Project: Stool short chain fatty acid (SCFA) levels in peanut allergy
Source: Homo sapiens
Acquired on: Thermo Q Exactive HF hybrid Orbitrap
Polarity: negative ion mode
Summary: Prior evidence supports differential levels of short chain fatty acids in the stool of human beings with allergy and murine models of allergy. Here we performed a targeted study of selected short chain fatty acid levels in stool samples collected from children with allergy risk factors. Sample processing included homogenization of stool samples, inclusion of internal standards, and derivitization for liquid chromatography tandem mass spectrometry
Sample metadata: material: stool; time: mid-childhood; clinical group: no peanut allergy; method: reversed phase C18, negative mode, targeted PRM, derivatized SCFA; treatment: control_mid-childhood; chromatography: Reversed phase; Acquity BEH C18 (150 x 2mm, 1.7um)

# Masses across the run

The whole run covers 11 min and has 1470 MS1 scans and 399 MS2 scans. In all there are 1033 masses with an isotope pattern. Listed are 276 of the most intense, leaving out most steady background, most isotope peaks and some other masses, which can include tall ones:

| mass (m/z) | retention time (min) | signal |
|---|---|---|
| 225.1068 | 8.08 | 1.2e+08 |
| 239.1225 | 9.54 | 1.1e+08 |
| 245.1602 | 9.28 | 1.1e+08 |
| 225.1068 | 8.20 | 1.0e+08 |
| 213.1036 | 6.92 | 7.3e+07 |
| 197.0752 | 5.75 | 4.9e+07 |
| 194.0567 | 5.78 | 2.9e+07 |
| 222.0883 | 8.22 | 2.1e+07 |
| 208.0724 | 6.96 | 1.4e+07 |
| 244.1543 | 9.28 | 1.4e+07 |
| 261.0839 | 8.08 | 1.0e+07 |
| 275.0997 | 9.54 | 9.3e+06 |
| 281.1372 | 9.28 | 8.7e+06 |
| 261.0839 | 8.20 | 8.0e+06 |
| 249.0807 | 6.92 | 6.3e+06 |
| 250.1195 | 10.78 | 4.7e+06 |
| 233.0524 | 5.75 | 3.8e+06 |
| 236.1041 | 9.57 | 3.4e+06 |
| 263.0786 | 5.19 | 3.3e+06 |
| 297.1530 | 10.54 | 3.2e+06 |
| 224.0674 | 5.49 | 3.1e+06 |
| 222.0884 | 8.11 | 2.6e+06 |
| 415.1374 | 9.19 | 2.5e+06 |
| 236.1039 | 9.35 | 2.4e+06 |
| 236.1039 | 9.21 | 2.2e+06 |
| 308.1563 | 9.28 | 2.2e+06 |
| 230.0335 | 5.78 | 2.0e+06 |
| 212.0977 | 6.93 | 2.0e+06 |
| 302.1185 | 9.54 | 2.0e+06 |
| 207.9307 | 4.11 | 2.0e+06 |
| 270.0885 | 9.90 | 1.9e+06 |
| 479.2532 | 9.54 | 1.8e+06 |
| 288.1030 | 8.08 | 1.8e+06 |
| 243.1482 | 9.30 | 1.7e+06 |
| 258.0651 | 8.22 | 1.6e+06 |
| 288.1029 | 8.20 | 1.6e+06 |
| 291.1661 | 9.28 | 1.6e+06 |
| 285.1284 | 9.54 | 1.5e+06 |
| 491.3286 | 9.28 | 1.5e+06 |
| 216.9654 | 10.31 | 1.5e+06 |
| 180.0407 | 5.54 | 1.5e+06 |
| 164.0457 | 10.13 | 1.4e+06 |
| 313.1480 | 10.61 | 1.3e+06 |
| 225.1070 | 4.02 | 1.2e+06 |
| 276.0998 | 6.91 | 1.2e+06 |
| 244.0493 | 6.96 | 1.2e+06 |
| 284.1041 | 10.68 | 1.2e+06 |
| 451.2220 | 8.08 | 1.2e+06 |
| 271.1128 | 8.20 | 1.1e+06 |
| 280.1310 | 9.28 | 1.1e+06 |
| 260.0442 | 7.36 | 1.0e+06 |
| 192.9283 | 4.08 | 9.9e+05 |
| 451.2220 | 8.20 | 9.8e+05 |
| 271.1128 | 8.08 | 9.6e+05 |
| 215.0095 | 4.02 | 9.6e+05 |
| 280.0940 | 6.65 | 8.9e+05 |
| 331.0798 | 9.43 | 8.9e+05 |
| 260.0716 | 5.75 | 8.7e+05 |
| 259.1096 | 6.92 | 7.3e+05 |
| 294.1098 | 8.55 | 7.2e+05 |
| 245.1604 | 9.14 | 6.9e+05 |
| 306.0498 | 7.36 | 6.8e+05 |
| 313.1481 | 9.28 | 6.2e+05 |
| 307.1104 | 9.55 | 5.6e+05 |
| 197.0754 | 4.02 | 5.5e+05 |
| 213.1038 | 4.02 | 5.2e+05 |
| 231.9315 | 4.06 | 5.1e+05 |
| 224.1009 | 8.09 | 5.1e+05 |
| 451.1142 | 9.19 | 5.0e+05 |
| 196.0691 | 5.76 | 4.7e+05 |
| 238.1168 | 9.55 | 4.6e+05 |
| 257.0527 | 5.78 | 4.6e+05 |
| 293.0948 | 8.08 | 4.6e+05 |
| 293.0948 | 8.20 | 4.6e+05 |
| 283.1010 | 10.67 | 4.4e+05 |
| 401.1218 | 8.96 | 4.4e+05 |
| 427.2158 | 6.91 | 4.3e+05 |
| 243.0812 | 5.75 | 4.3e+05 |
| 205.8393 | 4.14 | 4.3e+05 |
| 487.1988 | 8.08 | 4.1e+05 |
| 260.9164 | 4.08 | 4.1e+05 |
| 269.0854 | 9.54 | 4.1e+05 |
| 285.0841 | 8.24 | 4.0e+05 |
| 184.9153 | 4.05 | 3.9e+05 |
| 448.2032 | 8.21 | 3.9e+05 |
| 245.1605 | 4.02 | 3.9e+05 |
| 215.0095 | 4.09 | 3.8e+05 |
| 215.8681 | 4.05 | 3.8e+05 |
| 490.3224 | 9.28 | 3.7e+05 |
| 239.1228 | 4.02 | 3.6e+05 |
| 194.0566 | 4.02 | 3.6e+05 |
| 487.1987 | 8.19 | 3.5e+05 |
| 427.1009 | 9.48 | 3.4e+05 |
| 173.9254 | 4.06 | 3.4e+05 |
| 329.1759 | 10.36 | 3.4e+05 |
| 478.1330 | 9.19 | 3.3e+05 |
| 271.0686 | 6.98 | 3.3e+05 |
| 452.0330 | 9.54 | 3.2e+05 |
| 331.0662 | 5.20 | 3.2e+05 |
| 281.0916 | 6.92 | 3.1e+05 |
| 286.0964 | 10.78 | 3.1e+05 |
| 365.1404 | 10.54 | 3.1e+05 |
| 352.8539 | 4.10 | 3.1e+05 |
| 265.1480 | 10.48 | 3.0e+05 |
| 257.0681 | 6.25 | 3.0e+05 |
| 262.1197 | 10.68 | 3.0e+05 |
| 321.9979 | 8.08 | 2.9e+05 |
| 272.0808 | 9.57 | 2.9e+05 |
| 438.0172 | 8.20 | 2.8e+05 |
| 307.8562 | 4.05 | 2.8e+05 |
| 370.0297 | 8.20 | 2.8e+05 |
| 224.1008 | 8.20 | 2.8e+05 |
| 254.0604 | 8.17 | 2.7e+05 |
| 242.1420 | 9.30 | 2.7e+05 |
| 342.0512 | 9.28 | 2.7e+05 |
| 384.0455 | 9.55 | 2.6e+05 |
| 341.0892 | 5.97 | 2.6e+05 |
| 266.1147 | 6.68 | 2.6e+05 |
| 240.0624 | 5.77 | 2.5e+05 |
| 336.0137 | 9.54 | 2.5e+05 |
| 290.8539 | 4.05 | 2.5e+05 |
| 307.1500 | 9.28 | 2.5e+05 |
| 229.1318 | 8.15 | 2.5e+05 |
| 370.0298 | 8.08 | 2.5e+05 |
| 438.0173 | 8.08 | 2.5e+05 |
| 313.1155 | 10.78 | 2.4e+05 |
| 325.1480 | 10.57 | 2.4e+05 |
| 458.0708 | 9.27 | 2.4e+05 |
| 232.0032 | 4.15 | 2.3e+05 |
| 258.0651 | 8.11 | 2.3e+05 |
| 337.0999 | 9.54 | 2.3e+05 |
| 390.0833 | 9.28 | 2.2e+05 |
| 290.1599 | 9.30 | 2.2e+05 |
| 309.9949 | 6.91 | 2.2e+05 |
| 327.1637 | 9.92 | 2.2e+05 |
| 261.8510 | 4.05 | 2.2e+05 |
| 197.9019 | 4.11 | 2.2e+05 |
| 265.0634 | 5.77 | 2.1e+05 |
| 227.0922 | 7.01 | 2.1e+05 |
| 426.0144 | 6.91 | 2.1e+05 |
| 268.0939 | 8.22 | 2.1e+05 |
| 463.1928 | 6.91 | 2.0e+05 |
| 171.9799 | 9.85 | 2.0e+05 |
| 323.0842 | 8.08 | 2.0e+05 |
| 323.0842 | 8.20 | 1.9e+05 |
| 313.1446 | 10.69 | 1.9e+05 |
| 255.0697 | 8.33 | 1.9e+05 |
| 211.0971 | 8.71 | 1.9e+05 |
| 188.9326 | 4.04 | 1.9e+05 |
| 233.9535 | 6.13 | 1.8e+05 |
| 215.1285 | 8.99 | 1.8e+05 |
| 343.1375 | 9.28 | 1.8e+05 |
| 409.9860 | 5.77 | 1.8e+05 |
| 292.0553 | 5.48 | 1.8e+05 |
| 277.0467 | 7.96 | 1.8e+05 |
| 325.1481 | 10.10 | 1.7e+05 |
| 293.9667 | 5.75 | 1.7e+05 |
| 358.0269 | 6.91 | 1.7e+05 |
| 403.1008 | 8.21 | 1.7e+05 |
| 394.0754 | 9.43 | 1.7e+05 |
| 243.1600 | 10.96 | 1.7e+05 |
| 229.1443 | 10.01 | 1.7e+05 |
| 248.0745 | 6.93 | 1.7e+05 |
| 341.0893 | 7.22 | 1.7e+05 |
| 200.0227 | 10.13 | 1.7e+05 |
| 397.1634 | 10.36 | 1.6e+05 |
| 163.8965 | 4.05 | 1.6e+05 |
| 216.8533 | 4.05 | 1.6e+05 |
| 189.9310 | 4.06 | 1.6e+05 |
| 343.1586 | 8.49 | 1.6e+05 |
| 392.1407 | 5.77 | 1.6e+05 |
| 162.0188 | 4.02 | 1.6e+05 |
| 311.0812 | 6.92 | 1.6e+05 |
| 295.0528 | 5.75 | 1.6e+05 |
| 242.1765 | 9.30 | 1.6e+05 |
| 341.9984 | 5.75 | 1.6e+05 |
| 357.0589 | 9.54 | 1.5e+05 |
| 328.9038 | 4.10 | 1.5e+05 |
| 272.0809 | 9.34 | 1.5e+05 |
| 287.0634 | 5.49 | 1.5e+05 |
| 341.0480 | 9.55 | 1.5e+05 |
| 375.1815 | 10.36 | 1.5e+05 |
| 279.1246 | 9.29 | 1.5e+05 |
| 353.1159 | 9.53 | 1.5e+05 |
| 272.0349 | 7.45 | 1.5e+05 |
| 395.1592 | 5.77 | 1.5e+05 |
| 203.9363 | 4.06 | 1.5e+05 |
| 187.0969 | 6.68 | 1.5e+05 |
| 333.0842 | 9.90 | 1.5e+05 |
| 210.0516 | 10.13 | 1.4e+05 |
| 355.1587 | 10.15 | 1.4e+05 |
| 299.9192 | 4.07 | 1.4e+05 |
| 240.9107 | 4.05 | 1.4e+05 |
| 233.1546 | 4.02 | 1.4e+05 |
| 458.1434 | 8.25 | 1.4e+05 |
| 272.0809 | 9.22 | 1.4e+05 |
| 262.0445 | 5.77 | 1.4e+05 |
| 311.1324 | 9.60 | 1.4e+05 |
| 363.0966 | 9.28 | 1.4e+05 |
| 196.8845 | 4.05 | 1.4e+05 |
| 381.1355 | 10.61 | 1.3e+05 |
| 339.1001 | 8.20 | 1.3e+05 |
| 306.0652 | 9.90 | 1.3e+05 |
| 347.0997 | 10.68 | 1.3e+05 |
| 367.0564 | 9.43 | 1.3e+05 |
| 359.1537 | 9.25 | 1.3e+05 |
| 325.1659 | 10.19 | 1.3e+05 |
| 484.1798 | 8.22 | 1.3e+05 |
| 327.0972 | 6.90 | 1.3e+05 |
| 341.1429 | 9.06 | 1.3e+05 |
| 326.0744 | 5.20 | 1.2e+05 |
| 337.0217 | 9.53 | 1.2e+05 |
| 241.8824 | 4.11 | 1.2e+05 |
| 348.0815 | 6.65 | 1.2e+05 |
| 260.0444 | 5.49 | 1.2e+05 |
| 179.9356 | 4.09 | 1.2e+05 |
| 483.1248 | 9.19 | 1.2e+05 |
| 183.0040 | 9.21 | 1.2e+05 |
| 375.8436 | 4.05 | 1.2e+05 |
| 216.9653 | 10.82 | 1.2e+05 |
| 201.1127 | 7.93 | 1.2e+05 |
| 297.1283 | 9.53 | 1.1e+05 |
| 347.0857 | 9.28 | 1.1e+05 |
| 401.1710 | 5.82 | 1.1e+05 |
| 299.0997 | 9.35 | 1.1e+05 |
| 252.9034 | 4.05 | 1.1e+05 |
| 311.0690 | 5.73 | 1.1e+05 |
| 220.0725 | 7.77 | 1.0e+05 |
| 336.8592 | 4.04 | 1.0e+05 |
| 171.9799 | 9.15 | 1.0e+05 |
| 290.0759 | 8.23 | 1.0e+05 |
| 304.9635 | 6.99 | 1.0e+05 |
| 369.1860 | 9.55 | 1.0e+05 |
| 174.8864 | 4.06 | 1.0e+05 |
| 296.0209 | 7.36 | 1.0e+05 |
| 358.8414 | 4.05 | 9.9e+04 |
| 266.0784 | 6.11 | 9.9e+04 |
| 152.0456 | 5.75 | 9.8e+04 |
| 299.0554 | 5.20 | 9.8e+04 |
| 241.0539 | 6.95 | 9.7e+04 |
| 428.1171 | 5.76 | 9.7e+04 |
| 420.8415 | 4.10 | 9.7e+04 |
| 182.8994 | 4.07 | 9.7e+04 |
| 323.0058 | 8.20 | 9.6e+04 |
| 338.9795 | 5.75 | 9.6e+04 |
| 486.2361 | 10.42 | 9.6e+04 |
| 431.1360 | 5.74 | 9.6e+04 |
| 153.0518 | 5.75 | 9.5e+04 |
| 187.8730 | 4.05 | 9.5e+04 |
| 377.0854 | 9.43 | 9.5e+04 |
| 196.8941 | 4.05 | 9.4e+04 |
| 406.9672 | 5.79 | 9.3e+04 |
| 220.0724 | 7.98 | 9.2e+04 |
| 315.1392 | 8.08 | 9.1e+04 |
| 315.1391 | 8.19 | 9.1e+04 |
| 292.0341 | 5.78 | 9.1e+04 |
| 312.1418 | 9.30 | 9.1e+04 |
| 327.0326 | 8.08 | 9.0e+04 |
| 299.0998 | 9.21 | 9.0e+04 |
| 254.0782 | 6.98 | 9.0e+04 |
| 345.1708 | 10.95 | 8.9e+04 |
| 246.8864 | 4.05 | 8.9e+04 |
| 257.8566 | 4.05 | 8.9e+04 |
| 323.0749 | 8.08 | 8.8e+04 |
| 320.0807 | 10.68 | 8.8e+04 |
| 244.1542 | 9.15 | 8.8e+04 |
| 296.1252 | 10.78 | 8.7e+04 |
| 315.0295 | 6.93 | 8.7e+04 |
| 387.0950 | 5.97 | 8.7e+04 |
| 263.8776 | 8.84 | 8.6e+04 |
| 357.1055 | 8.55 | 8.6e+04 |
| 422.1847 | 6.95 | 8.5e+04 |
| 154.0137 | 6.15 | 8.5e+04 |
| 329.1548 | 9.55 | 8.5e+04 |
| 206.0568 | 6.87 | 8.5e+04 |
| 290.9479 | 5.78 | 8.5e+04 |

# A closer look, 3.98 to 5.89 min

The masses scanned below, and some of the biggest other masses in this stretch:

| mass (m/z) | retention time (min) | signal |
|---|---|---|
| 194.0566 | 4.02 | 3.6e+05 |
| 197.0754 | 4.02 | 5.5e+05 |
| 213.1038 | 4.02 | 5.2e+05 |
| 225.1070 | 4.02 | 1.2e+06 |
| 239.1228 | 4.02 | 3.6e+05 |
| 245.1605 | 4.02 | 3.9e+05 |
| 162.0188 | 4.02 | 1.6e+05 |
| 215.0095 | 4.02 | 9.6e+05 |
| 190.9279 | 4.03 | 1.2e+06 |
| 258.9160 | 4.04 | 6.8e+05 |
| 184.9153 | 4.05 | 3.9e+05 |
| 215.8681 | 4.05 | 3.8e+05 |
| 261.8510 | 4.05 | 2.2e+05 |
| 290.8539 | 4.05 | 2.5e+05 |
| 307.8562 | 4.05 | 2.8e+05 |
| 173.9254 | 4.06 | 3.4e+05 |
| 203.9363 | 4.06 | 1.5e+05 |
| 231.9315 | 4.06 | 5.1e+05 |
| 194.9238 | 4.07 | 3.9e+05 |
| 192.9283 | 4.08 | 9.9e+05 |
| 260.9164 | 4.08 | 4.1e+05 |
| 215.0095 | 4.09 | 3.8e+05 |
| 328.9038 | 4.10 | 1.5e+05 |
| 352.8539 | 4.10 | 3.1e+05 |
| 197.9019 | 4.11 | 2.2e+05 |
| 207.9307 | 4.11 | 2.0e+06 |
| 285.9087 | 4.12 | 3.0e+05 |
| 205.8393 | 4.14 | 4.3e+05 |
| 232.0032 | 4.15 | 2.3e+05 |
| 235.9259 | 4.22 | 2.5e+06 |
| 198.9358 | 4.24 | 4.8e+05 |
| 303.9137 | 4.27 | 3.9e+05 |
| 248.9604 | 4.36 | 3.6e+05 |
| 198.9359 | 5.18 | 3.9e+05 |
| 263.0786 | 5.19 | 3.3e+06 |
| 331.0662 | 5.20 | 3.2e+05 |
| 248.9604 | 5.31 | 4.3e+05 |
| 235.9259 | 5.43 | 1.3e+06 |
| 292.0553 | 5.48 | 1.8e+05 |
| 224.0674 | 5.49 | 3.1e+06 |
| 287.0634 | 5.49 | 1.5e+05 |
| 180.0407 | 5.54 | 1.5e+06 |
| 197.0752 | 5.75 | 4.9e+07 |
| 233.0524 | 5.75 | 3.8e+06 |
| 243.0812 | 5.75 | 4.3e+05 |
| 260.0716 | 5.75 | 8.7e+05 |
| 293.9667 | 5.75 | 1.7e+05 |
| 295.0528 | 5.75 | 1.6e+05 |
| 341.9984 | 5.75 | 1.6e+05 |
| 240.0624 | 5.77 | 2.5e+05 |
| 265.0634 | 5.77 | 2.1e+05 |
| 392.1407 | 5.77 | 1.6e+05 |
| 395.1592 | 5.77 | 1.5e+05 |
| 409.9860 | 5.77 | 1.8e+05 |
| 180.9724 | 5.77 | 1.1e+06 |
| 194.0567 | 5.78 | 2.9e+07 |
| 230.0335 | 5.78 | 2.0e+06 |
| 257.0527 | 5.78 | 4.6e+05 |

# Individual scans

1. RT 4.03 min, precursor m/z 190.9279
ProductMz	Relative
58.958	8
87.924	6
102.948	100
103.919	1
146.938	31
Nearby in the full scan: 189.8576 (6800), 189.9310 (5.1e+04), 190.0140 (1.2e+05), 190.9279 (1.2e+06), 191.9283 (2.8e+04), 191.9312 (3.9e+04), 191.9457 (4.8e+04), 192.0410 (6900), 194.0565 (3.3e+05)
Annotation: Likely inorganic or metal-containing ion.

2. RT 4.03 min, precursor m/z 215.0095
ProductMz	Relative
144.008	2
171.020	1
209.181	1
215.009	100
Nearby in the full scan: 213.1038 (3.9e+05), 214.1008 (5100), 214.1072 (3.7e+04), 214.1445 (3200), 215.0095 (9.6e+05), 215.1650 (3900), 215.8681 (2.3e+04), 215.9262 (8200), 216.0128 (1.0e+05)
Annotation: Precursor loses CO2 to 171.020. C10H3N2O4-; most likely C10H4N2O4 as [M-H]-. No structure assigned.
Possible structures for C10H4N2O4 [M-H]- (probability):
  pyrrolo[3,4-f]isoindole-1,3,5,7-tetrone, O=c1[nH]c(=O)c2cc3c(=O)[nH]c(=O)c3cc12: 0.48
  1,7-dihydropyrrolo[3,2-f]indole-2,3,5,6-tetrone, O=c1[nH]c2cc3[nH]c(=O)c(=O)c3cc2c1=O: 0.10
  other: 0.42

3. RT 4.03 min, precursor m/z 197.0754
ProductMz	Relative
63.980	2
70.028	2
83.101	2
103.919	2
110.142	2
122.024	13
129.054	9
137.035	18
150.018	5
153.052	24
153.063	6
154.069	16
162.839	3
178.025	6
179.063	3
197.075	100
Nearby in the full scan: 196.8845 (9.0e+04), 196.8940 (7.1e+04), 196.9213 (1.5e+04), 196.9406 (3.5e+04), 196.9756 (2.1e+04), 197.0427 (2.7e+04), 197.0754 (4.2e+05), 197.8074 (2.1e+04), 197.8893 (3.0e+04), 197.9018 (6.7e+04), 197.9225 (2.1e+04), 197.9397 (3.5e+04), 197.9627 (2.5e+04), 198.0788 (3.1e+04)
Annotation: Precursor loses H2O to 179.063, HNCO to 154.069. No confident formula. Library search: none.

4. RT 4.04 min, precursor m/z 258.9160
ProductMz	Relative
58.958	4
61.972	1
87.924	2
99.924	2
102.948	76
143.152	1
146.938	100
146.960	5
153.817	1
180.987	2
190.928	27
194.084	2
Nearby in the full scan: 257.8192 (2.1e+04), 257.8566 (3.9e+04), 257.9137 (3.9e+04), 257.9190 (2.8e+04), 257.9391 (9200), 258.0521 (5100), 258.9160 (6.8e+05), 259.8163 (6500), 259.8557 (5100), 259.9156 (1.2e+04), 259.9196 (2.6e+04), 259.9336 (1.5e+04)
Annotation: Likely inorganic or metal-containing ion.

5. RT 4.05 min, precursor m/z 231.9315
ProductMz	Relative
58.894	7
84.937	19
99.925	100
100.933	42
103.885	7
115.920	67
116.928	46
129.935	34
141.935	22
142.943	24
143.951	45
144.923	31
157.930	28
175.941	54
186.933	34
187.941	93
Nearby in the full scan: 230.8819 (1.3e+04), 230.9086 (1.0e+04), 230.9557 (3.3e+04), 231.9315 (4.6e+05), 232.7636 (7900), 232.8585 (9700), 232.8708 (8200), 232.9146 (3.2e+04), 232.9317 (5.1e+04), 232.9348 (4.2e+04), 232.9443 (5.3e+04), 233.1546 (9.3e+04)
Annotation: Likely inorganic or metal-containing ion.

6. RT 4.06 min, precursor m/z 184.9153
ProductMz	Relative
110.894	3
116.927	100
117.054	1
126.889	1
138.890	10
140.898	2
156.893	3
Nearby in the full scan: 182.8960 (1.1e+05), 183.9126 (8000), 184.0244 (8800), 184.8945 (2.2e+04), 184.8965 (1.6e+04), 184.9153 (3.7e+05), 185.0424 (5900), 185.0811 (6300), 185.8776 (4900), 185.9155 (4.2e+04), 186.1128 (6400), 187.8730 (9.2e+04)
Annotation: Likely inorganic or metal-containing ion.

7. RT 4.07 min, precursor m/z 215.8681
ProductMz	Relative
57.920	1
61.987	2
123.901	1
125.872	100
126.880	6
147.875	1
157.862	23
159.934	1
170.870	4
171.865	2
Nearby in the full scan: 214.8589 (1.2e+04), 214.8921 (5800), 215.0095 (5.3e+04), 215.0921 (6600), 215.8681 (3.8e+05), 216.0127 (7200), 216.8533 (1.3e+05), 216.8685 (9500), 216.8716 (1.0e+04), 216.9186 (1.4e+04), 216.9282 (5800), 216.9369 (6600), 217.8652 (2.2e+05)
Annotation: Likely inorganic or metal-containing ion.

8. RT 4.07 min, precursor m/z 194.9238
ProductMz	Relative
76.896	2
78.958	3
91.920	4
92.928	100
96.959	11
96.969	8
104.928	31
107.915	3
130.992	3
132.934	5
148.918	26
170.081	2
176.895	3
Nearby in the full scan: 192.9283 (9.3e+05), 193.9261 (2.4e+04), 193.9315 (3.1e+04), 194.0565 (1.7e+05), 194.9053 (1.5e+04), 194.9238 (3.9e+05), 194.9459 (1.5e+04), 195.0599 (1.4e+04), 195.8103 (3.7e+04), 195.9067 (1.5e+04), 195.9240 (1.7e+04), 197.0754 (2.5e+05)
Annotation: Likely inorganic or metal-containing ion.

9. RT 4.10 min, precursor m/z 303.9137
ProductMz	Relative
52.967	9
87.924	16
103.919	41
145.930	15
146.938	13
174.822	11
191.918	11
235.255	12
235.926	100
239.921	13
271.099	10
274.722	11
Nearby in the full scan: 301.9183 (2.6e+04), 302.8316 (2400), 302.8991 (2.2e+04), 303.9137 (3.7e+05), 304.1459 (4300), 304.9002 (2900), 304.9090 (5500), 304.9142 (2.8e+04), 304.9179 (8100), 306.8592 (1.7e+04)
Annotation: Likely inorganic or metal-containing ion.

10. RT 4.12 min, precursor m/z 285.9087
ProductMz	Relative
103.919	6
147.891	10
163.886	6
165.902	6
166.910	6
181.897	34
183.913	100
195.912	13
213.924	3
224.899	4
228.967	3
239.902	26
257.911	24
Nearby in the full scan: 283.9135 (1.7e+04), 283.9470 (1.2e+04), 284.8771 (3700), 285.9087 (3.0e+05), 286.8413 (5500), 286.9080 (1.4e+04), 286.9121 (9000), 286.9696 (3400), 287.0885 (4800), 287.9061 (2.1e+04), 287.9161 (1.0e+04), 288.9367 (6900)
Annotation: Likely inorganic or metal-containing ion.

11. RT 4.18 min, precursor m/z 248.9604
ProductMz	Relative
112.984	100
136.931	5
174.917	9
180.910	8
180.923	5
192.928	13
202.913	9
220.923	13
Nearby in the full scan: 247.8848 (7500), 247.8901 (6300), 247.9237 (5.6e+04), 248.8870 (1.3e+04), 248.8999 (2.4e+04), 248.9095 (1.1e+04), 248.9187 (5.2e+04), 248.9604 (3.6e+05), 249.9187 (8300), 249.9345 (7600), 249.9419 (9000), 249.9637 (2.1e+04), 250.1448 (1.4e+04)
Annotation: Likely inorganic or metal-containing ion.

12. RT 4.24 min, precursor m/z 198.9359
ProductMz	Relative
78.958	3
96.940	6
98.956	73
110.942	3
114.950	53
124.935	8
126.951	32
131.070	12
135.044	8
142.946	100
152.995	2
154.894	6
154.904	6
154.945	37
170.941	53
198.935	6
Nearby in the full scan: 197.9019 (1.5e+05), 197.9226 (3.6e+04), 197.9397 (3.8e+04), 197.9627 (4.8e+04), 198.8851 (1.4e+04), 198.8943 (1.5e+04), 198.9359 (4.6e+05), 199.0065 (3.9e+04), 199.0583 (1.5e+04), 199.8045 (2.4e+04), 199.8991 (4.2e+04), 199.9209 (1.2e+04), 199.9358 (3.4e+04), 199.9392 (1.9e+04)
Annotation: Likely inorganic or metal-containing ion.

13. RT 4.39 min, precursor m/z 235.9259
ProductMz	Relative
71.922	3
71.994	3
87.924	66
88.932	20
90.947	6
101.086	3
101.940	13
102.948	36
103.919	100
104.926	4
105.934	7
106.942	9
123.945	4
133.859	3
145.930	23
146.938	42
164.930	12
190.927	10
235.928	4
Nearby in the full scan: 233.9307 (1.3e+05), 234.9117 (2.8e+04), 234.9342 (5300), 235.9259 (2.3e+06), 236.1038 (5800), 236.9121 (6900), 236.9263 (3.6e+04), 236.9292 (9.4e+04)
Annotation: Likely inorganic or metal-containing ion.

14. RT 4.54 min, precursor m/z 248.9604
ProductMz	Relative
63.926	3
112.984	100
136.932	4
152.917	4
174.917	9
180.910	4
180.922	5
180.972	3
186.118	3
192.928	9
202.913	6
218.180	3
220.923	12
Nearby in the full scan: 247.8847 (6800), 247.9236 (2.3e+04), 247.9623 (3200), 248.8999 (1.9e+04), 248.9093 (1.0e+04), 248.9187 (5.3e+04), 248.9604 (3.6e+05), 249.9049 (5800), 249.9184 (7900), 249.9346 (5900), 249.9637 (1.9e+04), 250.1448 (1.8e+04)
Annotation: Likely inorganic or metal-containing ion.

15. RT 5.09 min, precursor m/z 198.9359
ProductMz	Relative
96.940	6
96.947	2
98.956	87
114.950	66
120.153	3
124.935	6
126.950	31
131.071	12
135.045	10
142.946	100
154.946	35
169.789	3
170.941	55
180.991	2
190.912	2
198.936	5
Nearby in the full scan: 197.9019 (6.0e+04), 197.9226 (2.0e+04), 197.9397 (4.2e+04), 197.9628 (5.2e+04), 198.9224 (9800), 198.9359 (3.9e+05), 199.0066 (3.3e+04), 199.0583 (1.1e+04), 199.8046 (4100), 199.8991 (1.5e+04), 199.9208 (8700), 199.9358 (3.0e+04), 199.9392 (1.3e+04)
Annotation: Likely inorganic or metal-containing ion.

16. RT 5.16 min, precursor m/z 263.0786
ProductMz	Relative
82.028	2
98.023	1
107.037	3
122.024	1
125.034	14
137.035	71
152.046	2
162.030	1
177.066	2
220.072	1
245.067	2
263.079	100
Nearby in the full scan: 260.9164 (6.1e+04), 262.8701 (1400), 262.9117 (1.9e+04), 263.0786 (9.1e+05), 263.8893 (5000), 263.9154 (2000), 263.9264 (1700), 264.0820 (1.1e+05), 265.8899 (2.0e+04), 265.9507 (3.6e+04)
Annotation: Peaks explained: 137.035 C6H5N2O2-, 125.034 C5H5N2O2-, 107.037 C4H3N4-. C11H11N4O4-; most likely C11H12N4O4 as [M-H]-. No structure assigned.
Possible structures for C11H12N4O4 [M-H]- (probability):
  N'-(4-nitrophenyl)-5-oxopyrrolidine-2-carbohydrazide, O=C1CCC(C(=O)NNc2ccc([N+](=O)[O-])cc2)N1: 0.38
  other: 0.62

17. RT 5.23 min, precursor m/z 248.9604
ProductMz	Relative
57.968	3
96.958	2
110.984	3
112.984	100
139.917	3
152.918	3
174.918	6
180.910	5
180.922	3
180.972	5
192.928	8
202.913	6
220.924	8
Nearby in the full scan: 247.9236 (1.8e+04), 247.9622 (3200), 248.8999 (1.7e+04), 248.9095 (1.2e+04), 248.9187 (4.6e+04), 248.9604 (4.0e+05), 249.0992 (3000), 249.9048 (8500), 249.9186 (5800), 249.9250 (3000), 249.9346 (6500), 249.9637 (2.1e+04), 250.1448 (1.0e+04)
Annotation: Likely inorganic or metal-containing ion.

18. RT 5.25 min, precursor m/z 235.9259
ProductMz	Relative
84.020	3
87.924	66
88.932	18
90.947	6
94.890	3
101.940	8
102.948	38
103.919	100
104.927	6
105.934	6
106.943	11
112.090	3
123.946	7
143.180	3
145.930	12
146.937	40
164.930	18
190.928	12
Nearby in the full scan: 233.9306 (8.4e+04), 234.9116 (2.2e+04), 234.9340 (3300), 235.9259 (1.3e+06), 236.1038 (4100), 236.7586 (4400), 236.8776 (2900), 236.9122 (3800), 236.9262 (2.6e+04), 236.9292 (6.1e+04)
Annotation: Likely inorganic or metal-containing ion.

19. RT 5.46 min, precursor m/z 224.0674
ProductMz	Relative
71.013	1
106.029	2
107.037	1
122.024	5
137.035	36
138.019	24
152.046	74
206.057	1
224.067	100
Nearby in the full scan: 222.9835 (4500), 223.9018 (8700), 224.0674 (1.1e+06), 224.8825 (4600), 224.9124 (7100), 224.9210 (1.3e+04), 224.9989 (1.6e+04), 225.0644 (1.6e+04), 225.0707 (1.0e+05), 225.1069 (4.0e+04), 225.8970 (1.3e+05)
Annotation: Fragments: 152.046 C6H6N3O2-, 138.019 C6H4NO3-, 137.035 C6H5N2O2-, 122.024 C6H4NO2-. [M-H]- of C9H11N3O4, probably 2-hydroxy-N'-(4-nitrophenyl)propanehydrazide, CC(O)C(=O)NNc1ccc([N+](=O)[O-])cc1. Likely class: Benzene and substituted derivatives.
Possible structures for C9H11N3O4 [M-H]- (probability):
  2-hydroxy-N'-(4-nitrophenyl)propanehydrazide, CC(O)C(=O)NNc1ccc([N+](=O)[O-])cc1: 0.72
  other: 0.28

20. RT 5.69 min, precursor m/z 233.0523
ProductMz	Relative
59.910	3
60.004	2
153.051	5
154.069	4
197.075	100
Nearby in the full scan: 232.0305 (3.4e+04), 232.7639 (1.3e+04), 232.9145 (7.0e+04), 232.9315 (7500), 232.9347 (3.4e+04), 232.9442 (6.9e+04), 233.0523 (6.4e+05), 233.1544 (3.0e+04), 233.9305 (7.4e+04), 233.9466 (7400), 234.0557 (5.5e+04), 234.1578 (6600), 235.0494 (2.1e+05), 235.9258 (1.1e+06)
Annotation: Precursor loses HCl to 197.075. Ion formula probably C9H14ClN2OS-. A better scan would help confirm this.

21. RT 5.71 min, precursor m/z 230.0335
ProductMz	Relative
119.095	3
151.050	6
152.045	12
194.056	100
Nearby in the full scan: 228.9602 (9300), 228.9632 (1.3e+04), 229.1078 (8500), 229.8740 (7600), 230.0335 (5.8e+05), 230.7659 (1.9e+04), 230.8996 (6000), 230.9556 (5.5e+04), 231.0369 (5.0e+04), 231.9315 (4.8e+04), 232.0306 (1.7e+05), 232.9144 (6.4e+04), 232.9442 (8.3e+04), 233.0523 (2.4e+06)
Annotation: Precursor loses HCl to 194.056. Assigned product ions: 194.056 C8H8N3O3-, 152.045 C6H6N3O2-, 151.050 C7H7N2O2-. Tentatively N'-(4-nitrophenyl)acetohydrazide, CC(=O)NNc1ccc([N+](=O)[O-])cc1 (C8H9N3O3, [M+Cl]-). Likely class: Benzene and substituted derivatives.
Possible structures for C8H9N3O3 [M+Cl]- (probability):
  N'-(4-nitrophenyl)acetohydrazide, CC(=O)NNc1ccc([N+](=O)[O-])cc1: 0.54
  other: 0.46

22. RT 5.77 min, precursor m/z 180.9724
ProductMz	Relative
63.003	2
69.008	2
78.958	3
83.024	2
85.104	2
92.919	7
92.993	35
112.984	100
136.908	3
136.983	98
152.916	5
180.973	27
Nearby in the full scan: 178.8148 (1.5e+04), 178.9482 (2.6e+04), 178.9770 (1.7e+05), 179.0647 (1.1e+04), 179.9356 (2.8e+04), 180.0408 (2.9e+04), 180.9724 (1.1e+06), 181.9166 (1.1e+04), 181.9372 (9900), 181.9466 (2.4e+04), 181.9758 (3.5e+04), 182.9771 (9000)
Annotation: Likely inorganic or metal-containing ion.

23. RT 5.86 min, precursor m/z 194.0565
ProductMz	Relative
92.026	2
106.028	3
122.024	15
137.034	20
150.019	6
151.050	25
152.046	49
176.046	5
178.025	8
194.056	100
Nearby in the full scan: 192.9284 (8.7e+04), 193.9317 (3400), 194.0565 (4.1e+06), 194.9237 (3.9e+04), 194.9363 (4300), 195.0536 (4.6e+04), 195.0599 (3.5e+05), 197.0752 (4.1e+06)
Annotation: Appears at about the same time as scan 21, and the two masses fit one molecule, C8H9N3O3, as [M+Cl]- there and [M-H]- here. Precursor loses H2O to 176.046, C2H2O to 152.046, HNCO to 151.050. Tentatively N'-(4-nitrophenyl)acetohydrazide, CC(=O)NNc1ccc([N+](=O)[O-])cc1 or a related isomer (C8H9N3O3, [M-H]-).
Possible structures for C8H9N3O3 [M-H]- (probability):
  N'-(4-nitrophenyl)acetohydrazide, CC(=O)NNc1ccc([N+](=O)[O-])cc1: 0.33
  other: 0.67

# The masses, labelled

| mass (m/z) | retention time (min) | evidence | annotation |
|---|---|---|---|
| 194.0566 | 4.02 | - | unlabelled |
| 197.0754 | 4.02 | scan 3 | unlabelled |
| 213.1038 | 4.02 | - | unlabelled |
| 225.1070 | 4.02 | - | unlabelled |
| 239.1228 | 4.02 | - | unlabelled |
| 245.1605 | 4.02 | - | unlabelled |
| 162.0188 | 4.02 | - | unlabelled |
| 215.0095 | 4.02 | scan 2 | probably C10H4N2O4 [M-H]- |
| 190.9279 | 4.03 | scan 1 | probably an inorganic or metal-containing ion |
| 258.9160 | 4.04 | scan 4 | probably an inorganic or metal-containing ion |
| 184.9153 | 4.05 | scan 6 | probably an inorganic or metal-containing ion |
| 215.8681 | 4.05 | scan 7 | probably an inorganic or metal-containing ion |
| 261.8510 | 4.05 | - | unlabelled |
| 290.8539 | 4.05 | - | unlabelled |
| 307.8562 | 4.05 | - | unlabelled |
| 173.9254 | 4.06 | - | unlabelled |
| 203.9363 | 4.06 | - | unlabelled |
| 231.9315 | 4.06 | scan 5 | probably an inorganic or metal-containing ion |
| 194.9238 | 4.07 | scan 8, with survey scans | probably an isotope peak of 192.9283 |
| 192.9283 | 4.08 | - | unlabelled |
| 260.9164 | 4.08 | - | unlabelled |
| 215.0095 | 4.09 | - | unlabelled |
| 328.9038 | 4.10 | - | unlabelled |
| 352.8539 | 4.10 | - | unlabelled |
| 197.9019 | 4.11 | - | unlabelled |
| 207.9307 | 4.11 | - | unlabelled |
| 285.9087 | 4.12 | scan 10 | probably an inorganic or metal-containing ion |
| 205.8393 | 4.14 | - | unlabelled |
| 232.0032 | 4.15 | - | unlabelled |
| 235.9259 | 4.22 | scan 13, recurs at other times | probably an inorganic or metal-containing ion (perhaps background, or a peak's tail) |
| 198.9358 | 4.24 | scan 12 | probably an inorganic or metal-containing ion |
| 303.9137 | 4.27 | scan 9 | probably an inorganic or metal-containing ion |
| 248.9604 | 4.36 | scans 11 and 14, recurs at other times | probably an inorganic or metal-containing ion (perhaps background, or a peak's tail) |
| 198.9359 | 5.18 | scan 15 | probably an inorganic or metal-containing ion |
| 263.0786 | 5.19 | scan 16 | probably C11H12N4O4 [M-H]- |
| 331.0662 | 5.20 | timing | probably [M-H+HCOONa]- of the molecule that gives 263.0786 (C11H12N4O4) |
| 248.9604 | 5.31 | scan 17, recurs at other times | probably an inorganic or metal-containing ion (perhaps background, or a peak's tail) |
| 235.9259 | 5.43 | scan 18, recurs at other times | probably an inorganic or metal-containing ion (perhaps background, or a peak's tail) |
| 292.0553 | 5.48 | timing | probably [M-H+HCOONa]- of the molecule that gives 224.0674 (likely 2-hydroxy-N'-(4-nitrophenyl)propanehydrazide) |
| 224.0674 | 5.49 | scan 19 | likely 2-hydroxy-N'-(4-nitrophenyl)propanehydrazide, C9H11N3O4 [M-H]- |
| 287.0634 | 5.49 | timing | probably [M+NO3]- of the molecule that gives 224.0674 (likely 2-hydroxy-N'-(4-nitrophenyl)propanehydrazide) |
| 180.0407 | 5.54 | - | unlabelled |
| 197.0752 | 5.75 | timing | probably [M-H]- of the molecule that gives 233.0524 (tentatively C9H14N2OS) |
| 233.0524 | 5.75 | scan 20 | tentatively C9H14ClN2OS-, which with 197.0752, 243.0812, 260.0716, 265.0634 and 395.1592 fits [M+Cl]- of C9H14N2OS |
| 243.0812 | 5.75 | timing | probably [M+HCOO]- of the molecule that gives 233.0524 (tentatively C9H14N2OS) |
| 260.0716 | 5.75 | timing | probably [M+NO3]- of the molecule that gives 233.0524 (tentatively C9H14N2OS) |
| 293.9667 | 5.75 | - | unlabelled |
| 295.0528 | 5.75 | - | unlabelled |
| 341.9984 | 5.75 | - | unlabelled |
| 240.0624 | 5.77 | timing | probably [M+HCOO]- of the molecule that gives 194.0567 (tentatively N'-(4-nitrophenyl)acetohydrazide or an isomer) |
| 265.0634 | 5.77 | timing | probably [M-H+HCOONa]- of the molecule that gives 233.0524 (tentatively C9H14N2OS) |
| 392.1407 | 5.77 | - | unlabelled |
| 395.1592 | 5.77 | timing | probably [2M-H]- of the molecule that gives 233.0524 (tentatively C9H14N2OS) |
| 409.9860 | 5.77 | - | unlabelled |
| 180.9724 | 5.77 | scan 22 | probably an inorganic or metal-containing ion |
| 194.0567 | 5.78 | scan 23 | tentatively N'-(4-nitrophenyl)acetohydrazide or an isomer, C8H9N3O3 [M-H]- |
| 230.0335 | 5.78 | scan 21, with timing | probably [M+Cl]- of the molecule that gives 194.0567 (tentatively N'-(4-nitrophenyl)acetohydrazide or an isomer) |
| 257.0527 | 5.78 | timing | probably [M+NO3]- of the molecule that gives 194.0567 (tentatively N'-(4-nitrophenyl)acetohydrazide or an isomer) |

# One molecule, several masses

- At 5.19 min, 2 masses probably come from one molecule, C11H12N4O4: 263.0786 [M-H]- and 331.0662 [M-H+HCOONa]-.
- At 5.49 min, 3 masses probably come from one molecule, likely 2-hydroxy-N'-(4-nitrophenyl)propanehydrazide (C9H11N3O4): 224.0674 [M-H]-, 287.0634 [M+NO3]- and 292.0553 [M-H+HCOONa]-.
- At 5.75 min, 6 masses probably come from one molecule, C9H14N2OS: 233.0524 [M+Cl]-, 197.0752 [M-H]-, 243.0812 [M+HCOO]-, 260.0716 [M+NO3]-, 265.0634 [M-H+HCOONa]- and 395.1592 [2M-H]-.
- At 5.78 min, 4 masses probably come from one molecule, tentatively N'-(4-nitrophenyl)acetohydrazide or an isomer (C8H9N3O3): 194.0567 [M-H]-, 240.0624 [M+HCOO]-, 230.0335 [M+Cl]- and 257.0527 [M+NO3]-.